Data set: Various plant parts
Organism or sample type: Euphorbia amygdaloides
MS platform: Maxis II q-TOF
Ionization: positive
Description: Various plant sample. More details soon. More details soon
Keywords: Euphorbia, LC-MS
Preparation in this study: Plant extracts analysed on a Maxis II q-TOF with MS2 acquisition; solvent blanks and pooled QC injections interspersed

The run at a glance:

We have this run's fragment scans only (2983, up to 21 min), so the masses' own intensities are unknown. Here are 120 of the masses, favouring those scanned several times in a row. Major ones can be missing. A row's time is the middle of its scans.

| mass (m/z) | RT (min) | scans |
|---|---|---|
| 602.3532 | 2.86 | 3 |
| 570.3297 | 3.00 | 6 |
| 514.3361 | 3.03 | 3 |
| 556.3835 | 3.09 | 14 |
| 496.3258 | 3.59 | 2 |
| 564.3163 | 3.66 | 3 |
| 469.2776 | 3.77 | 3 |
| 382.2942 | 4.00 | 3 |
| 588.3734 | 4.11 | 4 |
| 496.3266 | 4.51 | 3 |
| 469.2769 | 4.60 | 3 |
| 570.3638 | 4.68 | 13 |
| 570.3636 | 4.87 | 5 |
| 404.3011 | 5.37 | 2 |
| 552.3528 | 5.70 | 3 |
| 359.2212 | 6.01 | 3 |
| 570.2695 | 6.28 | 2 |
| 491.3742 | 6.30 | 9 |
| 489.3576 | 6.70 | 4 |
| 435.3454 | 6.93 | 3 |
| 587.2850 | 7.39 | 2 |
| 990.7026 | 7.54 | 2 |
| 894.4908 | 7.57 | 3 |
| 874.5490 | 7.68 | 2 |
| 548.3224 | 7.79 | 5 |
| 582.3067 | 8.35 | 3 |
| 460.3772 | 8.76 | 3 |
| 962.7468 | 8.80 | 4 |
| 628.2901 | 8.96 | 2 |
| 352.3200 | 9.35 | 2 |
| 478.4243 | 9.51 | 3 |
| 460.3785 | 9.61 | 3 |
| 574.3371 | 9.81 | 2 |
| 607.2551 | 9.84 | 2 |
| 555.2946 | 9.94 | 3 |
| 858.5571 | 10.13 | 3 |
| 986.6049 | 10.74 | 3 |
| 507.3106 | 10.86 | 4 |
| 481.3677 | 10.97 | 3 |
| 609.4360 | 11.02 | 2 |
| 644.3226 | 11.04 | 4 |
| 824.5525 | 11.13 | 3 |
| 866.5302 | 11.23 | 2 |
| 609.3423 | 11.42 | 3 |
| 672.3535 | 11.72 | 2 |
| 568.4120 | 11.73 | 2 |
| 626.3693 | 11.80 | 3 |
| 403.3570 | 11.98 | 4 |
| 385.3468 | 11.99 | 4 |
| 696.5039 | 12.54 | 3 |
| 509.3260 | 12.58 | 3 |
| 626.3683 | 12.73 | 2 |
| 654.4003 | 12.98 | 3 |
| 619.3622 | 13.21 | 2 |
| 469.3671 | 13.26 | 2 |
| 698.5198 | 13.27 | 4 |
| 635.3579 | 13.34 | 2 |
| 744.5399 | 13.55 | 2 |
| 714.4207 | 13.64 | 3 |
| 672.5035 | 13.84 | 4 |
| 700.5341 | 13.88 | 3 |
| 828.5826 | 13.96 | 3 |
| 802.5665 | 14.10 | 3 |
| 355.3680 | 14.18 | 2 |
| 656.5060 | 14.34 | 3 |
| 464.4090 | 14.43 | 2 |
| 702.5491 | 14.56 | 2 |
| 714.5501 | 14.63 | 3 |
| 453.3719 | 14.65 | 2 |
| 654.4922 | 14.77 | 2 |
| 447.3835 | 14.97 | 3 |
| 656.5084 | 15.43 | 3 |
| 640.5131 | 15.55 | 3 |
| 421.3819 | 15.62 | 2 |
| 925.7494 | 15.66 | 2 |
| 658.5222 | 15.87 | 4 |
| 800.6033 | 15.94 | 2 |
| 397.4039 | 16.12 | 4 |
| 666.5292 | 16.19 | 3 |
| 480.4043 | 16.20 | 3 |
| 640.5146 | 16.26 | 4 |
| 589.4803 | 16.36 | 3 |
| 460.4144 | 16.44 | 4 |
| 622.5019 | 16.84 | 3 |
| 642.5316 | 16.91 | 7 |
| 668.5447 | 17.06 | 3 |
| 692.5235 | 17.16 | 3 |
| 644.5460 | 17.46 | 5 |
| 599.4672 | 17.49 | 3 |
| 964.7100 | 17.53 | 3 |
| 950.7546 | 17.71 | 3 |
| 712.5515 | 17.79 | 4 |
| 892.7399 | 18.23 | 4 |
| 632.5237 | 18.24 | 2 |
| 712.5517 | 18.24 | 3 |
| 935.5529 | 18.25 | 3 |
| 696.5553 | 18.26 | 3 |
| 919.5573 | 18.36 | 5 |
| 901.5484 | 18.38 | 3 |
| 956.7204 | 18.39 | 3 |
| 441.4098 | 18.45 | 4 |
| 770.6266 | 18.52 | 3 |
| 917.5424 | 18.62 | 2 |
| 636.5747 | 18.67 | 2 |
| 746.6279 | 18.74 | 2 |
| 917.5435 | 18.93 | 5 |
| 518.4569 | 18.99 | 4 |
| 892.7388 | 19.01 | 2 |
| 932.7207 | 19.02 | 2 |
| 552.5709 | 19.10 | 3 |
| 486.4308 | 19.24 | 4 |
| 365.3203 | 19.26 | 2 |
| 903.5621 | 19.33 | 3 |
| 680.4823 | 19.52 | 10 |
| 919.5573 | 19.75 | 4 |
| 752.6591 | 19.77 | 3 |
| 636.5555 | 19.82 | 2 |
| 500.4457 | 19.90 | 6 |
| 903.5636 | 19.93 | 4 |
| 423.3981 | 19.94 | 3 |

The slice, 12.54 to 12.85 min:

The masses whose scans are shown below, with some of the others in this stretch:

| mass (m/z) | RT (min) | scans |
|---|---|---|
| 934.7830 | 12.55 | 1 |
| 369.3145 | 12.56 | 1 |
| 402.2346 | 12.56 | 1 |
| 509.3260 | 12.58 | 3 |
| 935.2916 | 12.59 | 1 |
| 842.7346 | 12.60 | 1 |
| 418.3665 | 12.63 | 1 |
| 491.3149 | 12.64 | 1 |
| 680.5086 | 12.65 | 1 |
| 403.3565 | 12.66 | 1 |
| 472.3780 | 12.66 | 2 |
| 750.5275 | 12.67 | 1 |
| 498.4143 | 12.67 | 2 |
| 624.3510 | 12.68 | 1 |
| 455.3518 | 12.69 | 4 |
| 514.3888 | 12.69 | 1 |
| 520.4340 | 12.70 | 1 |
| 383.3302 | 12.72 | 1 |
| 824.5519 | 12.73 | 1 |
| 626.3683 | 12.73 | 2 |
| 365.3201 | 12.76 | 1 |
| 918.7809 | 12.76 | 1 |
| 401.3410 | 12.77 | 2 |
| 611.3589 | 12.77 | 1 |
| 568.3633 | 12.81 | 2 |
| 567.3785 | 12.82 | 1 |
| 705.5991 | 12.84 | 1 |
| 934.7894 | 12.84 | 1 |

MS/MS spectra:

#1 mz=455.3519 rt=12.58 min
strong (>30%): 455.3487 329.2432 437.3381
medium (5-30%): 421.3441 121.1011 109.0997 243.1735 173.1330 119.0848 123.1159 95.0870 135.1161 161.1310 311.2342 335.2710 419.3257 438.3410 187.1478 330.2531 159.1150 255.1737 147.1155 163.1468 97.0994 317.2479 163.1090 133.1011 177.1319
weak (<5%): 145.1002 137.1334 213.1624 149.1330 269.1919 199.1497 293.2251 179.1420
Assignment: The ion is C30H47O3+. Estimated probability 1.00.
Peak assignments:
109.0997 C8H13+
119.0848 C9H11+
123.1159 C9H15+
135.1161 C10H15+
145.1002 C11H13+
147.1155 C11H15+
159.1150 C12H15+
163.1468 C12H19+
179.1420 C12H19O+
187.1478 C14H19+
213.1624 C16H21+
243.1735 C17H23O+
255.1737 C18H23O+
293.2251 C22H29+
311.2342 C22H31O+
330.2531 C22H34O2+•
335.2710 C25H35+
437.3381 C30H45O2+ loss of H2O
455.3487 C30H47O3+ precursor

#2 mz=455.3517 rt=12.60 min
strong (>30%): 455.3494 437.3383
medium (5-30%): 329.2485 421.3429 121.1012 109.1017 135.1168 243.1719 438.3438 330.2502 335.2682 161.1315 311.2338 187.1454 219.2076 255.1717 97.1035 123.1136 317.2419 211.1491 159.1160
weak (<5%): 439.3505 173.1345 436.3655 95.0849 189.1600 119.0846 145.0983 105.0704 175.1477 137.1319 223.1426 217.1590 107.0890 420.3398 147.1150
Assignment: The ion is C30H47O3+. This scan alone may not settle the call.

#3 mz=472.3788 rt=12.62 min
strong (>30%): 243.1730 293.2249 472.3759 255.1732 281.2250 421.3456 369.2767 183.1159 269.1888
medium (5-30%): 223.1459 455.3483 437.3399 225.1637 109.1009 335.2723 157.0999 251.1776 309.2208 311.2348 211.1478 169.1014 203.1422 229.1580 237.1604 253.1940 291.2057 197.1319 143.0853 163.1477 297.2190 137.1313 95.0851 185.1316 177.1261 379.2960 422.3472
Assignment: Tentative composition C30H50NO3+. Estimated probability 0.72.
Peak assignments:
95.0851 C7H11+
109.1009 C8H13+
137.1313 C10H17+
143.0853 C11H11+
157.0999 C12H13+
163.1477 C12H19+
177.1261 C12H17O+
183.1159 C14H15+
185.1316 C14H17+
197.1319 C15H17+
203.1422 C14H19O+
211.1478 C16H19+
223.1459 C17H19+
229.1580 C16H21O+
243.1730 C17H23O+
251.1776 C19H23+
253.1940 C19H25+
255.1732 C18H23O+
269.1888 C19H25O+
281.2250 C21H29+
297.2190 C21H29O+
311.2348 C22H31O+
369.2767 C25H37O2+
379.2960 C27H39O+
437.3399 C30H45O2+ loss of H2O + NH3
455.3483 C30H47O3+ loss of NH3
472.3759 C30H50NO3+ precursor

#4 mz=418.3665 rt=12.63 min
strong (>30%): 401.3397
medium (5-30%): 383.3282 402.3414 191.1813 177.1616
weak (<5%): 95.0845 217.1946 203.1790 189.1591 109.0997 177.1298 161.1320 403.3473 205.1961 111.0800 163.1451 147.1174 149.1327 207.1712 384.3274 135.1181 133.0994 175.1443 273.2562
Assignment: Ion C27H48NO2+, likely [M+NH4]+ of C27H44O2; structure open. Estimated probability 0.91.
Chance of each structure for C27H44O2 [M+NH4]+:
7-Oxocholesterol, CC(C)CCCC(C)C1CCC2C3C(=O)C=C4CC(O)CCC4(C)C3CCC12C: 14%
CC(C)CCCC(C)C1CCC2C3CC(O)C4=CC(=O)CCC4(C)C3CCC12C: 5%
Colestolone, CC(C)CCCC(C)C1CC(=O)C2=C3CCC4CC(O)CCC4(C)C3CCC21C: 3%
other: 78%
Peak assignments:
95.0845 C7H11+
203.1790 C15H23+
217.1946 C16H25+
383.3282 C27H43O+ loss of H2O + NH3
401.3397 C27H45O2+ loss of NH3

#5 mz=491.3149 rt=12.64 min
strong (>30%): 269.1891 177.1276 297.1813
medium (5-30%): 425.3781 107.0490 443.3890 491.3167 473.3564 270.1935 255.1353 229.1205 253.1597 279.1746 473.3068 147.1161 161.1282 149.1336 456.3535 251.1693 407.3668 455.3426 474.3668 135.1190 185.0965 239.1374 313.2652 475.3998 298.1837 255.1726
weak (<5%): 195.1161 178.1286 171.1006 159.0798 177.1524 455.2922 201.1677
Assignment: Tentative composition C32H43O4+.

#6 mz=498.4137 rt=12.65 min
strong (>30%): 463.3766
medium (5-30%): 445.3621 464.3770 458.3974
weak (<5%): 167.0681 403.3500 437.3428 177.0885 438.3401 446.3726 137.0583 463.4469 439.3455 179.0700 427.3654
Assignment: Ion C29H56NO5+, likely [M+NH4]+ of C29H52O5; structure open. Estimated probability 0.91.
Chance of each structure for C29H52O5 [M+NH4]+:
CCCCCCCCCCCCC(O)CC1OC2OC3(C)CCC4C(C)CCC(C1C)C24OO3: 10%
other: 90%
Peak assignments:
463.3766 C29H51O4+ loss of H2O + NH3

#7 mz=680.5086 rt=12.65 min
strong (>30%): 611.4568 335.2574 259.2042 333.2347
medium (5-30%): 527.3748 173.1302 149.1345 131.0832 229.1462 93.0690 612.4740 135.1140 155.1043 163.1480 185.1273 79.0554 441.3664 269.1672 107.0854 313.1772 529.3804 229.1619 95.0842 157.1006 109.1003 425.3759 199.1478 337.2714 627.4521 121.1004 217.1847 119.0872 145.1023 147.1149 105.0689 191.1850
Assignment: Low-mass fragments fit 163.1480 C12H19+, 157.1006 C12H13+, 109.1003 C8H13+, 107.0854 C8H11+, 105.0689 C8H9+, 95.0842 C7H11+, 93.0690 C7H9+. No confident formula. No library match.

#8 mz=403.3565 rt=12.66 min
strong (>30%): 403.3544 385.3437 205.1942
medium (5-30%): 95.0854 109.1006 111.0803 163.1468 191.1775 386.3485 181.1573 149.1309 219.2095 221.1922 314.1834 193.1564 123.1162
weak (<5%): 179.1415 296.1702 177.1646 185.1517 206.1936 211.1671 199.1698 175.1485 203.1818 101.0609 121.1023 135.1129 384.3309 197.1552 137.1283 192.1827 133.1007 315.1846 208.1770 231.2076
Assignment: The ion is C27H47O2+. Estimated probability 1.00.
Peak assignments:
95.0854 C7H11+
109.1006 C8H13+
111.0803 C7H11O+
123.1162 C9H15+
149.1309 C11H17+
163.1468 C12H19+
179.1415 C12H19O+
181.1573 C12H21O+
185.1517 C11H21O2+
191.1775 C14H23+
205.1942 C15H25+
211.1671 C13H23O2+
219.2095 C16H27+
385.3437 C27H45O+ loss of H2O
403.3544 C27H47O2+ precursor

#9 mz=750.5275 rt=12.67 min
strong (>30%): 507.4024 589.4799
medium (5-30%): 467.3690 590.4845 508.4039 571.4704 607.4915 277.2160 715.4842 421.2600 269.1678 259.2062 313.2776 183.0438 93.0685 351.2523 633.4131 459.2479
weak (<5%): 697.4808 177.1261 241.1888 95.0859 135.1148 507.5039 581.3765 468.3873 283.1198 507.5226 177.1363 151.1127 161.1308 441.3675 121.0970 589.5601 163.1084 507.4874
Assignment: Tentative composition C39H77NO10P+.
Peak assignments:
93.0685 C7H9+
95.0859 C7H11+
177.1261 C12H17O+
183.0438 C12H7O2+
277.2160 C18H29O2+
351.2523 C21H35O4+
467.3690 C28H51O5+
507.4024 C31H55O5+
571.4704 C37H63O4+
589.4799 C37H65O5+
607.4915 C37H67O6+
715.4842 C39H72O9P+ loss of H2O + NH3

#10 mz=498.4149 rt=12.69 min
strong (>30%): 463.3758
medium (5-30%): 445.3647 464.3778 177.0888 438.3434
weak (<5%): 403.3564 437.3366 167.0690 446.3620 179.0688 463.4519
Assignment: Ion C29H56NO5+, likely [M+NH4]+ of C29H52O5; structure open. Estimated probability 0.93.
Chance of each structure for C29H52O5 [M+NH4]+:
CCCCCCCCCCCCC(O)CC1OC2OC3(C)CCC4C(C)CCC(C1C)C24OO3: 10%
other: 90%
Peak assignments:
167.0690 C9H11O3+
403.3564 C27H47O2+
445.3647 C29H49O3+ loss of 2 H2O + NH3
463.3758 C29H51O4+ loss of H2O + NH3

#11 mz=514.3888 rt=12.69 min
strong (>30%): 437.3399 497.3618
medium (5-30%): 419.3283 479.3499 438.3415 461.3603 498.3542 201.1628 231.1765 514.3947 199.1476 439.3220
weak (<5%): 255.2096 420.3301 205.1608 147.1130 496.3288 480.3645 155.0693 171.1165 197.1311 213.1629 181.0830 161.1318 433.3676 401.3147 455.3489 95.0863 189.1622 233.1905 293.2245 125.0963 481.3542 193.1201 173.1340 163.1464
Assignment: Tentative composition C32H52NO4+. Estimated probability 0.75.
Peak assignments:
199.1476 C15H19+
201.1628 C15H21+
255.2096 C19H27+
419.3283 C30H43O+
437.3399 C30H45O2+ loss of C2H7NO2
461.3603 C29H49O4+ loss of C3H3N
479.3499 C32H47O3+ loss of H2O + NH3
497.3618 C32H49O4+ loss of NH3
498.3542 C31H48NO4+ loss of CH4

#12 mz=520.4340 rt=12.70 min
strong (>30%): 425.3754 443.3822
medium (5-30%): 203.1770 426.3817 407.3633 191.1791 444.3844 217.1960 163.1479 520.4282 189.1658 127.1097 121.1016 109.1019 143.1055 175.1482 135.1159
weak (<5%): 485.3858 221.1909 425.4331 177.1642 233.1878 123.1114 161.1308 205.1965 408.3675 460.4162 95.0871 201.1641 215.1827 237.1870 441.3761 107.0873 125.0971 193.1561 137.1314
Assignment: Low-mass fragments fit 163.1479 C12H19+, 135.1159 C10H15+. No confident formula. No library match.

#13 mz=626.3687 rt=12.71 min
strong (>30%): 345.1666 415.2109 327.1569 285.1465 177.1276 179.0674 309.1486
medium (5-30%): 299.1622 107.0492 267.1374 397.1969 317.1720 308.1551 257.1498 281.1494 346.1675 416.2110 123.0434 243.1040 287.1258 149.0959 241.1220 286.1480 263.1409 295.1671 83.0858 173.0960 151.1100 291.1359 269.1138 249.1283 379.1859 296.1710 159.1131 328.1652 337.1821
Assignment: Low-mass fragments fit 149.0959 C10H13O+, 123.0434 C7H7O2+, 107.0492 C7H7O+, 83.0858 C6H11+. No confident formula. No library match.

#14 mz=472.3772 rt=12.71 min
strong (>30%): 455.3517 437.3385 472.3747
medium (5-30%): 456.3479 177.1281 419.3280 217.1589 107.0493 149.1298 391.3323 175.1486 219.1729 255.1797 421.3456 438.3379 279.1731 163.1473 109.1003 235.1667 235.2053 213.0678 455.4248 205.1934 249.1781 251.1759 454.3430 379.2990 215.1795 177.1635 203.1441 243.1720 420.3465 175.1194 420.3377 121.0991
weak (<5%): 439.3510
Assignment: The ion is C30H50NO3+. Estimated probability 0.95.
Peak assignments:
107.0493 C7H7O+
109.1003 C8H13+
163.1473 C12H19+
177.1635 C13H21+
205.1934 C15H25+
219.1729 C15H23O+
235.2053 C16H27O+
243.1720 C17H23O+
379.2990 C27H39O+
391.3323 C29H43+
419.3280 C30H43O+ loss of 2 H2O + NH3
420.3465 C26H46NO3+ loss of C4H4
437.3385 C30H45O2+ loss of H2O + NH3
455.3517 C30H47O3+ loss of NH3
472.3747 C30H50NO3+ precursor

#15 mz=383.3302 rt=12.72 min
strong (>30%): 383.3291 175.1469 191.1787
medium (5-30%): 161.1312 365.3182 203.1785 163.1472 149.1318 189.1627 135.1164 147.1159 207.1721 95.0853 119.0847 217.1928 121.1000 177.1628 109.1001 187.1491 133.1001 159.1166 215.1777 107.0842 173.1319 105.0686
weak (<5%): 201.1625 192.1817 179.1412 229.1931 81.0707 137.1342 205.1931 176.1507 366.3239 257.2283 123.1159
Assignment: The ion is C27H43O+. Estimated probability 0.99.
Peak assignments:
95.0853 C7H11+
105.0686 C8H9+
107.0842 C8H11+
109.1001 C8H13+
119.0847 C9H11+
123.1159 C9H15+
135.1164 C10H15+
147.1159 C11H15+
149.1318 C11H17+
159.1166 C12H15+
163.1472 C12H19+
173.1319 C13H17+
175.1469 C13H19+
177.1628 C13H21+
179.1412 C12H19O+
189.1627 C14H21+
191.1787 C14H23+
201.1625 C15H21+
203.1785 C15H23+
205.1931 C15H25+
215.1777 C16H23+
229.1931 C17H25+
365.3182 C27H41+ loss of H2O
383.3291 C27H43O+ precursor

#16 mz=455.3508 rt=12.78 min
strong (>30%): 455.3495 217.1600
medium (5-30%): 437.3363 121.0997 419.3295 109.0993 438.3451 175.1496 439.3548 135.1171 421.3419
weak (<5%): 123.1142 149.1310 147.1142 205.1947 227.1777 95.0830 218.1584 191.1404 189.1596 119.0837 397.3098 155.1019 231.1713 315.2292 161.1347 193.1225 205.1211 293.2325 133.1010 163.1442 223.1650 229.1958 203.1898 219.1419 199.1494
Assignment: The ion is C30H47O3+.

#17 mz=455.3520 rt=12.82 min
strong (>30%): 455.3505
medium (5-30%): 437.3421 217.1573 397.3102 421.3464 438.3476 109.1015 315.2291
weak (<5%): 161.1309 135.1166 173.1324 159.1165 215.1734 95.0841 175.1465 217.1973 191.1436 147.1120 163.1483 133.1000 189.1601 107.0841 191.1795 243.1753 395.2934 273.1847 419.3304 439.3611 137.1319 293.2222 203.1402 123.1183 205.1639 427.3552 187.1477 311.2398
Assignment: The ion is C30H47O3+.

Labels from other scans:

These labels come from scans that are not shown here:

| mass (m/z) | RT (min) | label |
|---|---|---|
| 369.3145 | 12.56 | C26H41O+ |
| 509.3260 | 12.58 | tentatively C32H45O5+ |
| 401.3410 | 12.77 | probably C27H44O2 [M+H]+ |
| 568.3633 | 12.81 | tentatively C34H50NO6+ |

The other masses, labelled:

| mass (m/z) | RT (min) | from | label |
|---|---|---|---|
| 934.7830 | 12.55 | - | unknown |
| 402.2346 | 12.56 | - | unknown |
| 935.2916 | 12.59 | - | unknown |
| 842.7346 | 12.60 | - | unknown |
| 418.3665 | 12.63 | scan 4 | probably C27H44O2 [M+NH4]+ |
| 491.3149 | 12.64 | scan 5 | tentatively C32H43O4+ |
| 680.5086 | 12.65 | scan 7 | unknown |
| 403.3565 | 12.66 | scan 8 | C27H47O2+ |
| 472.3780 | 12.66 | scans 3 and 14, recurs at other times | tentatively C30H50NO3+ (perhaps background, or a peak's tail) |
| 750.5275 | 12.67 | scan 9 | tentatively C39H77NO10P+ |
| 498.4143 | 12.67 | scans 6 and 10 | probably C29H52O5 [M+NH4]+ |
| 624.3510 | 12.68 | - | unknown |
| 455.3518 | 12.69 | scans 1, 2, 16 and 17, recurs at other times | C30H47O3+ (perhaps background, or a peak's tail) |
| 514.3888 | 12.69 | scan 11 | tentatively C32H52NO4+ |
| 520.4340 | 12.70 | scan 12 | unknown |
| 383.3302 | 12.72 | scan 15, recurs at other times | C27H43O+ (perhaps background, or a peak's tail) |
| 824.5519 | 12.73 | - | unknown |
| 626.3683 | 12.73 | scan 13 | unknown |
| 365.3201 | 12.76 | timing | probably [M+H-2H2O]+ of the molecule that gives 401.3410 (C27H44O2) |
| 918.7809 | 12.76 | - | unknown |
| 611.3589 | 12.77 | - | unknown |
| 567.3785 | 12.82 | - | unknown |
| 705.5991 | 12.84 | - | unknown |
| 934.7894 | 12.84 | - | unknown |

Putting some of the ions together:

- At 12.77 min, 2 masses probably come from one molecule, C27H44O2: 401.3410 [M+H]+ and 365.3201 [M+H-2H2O]+.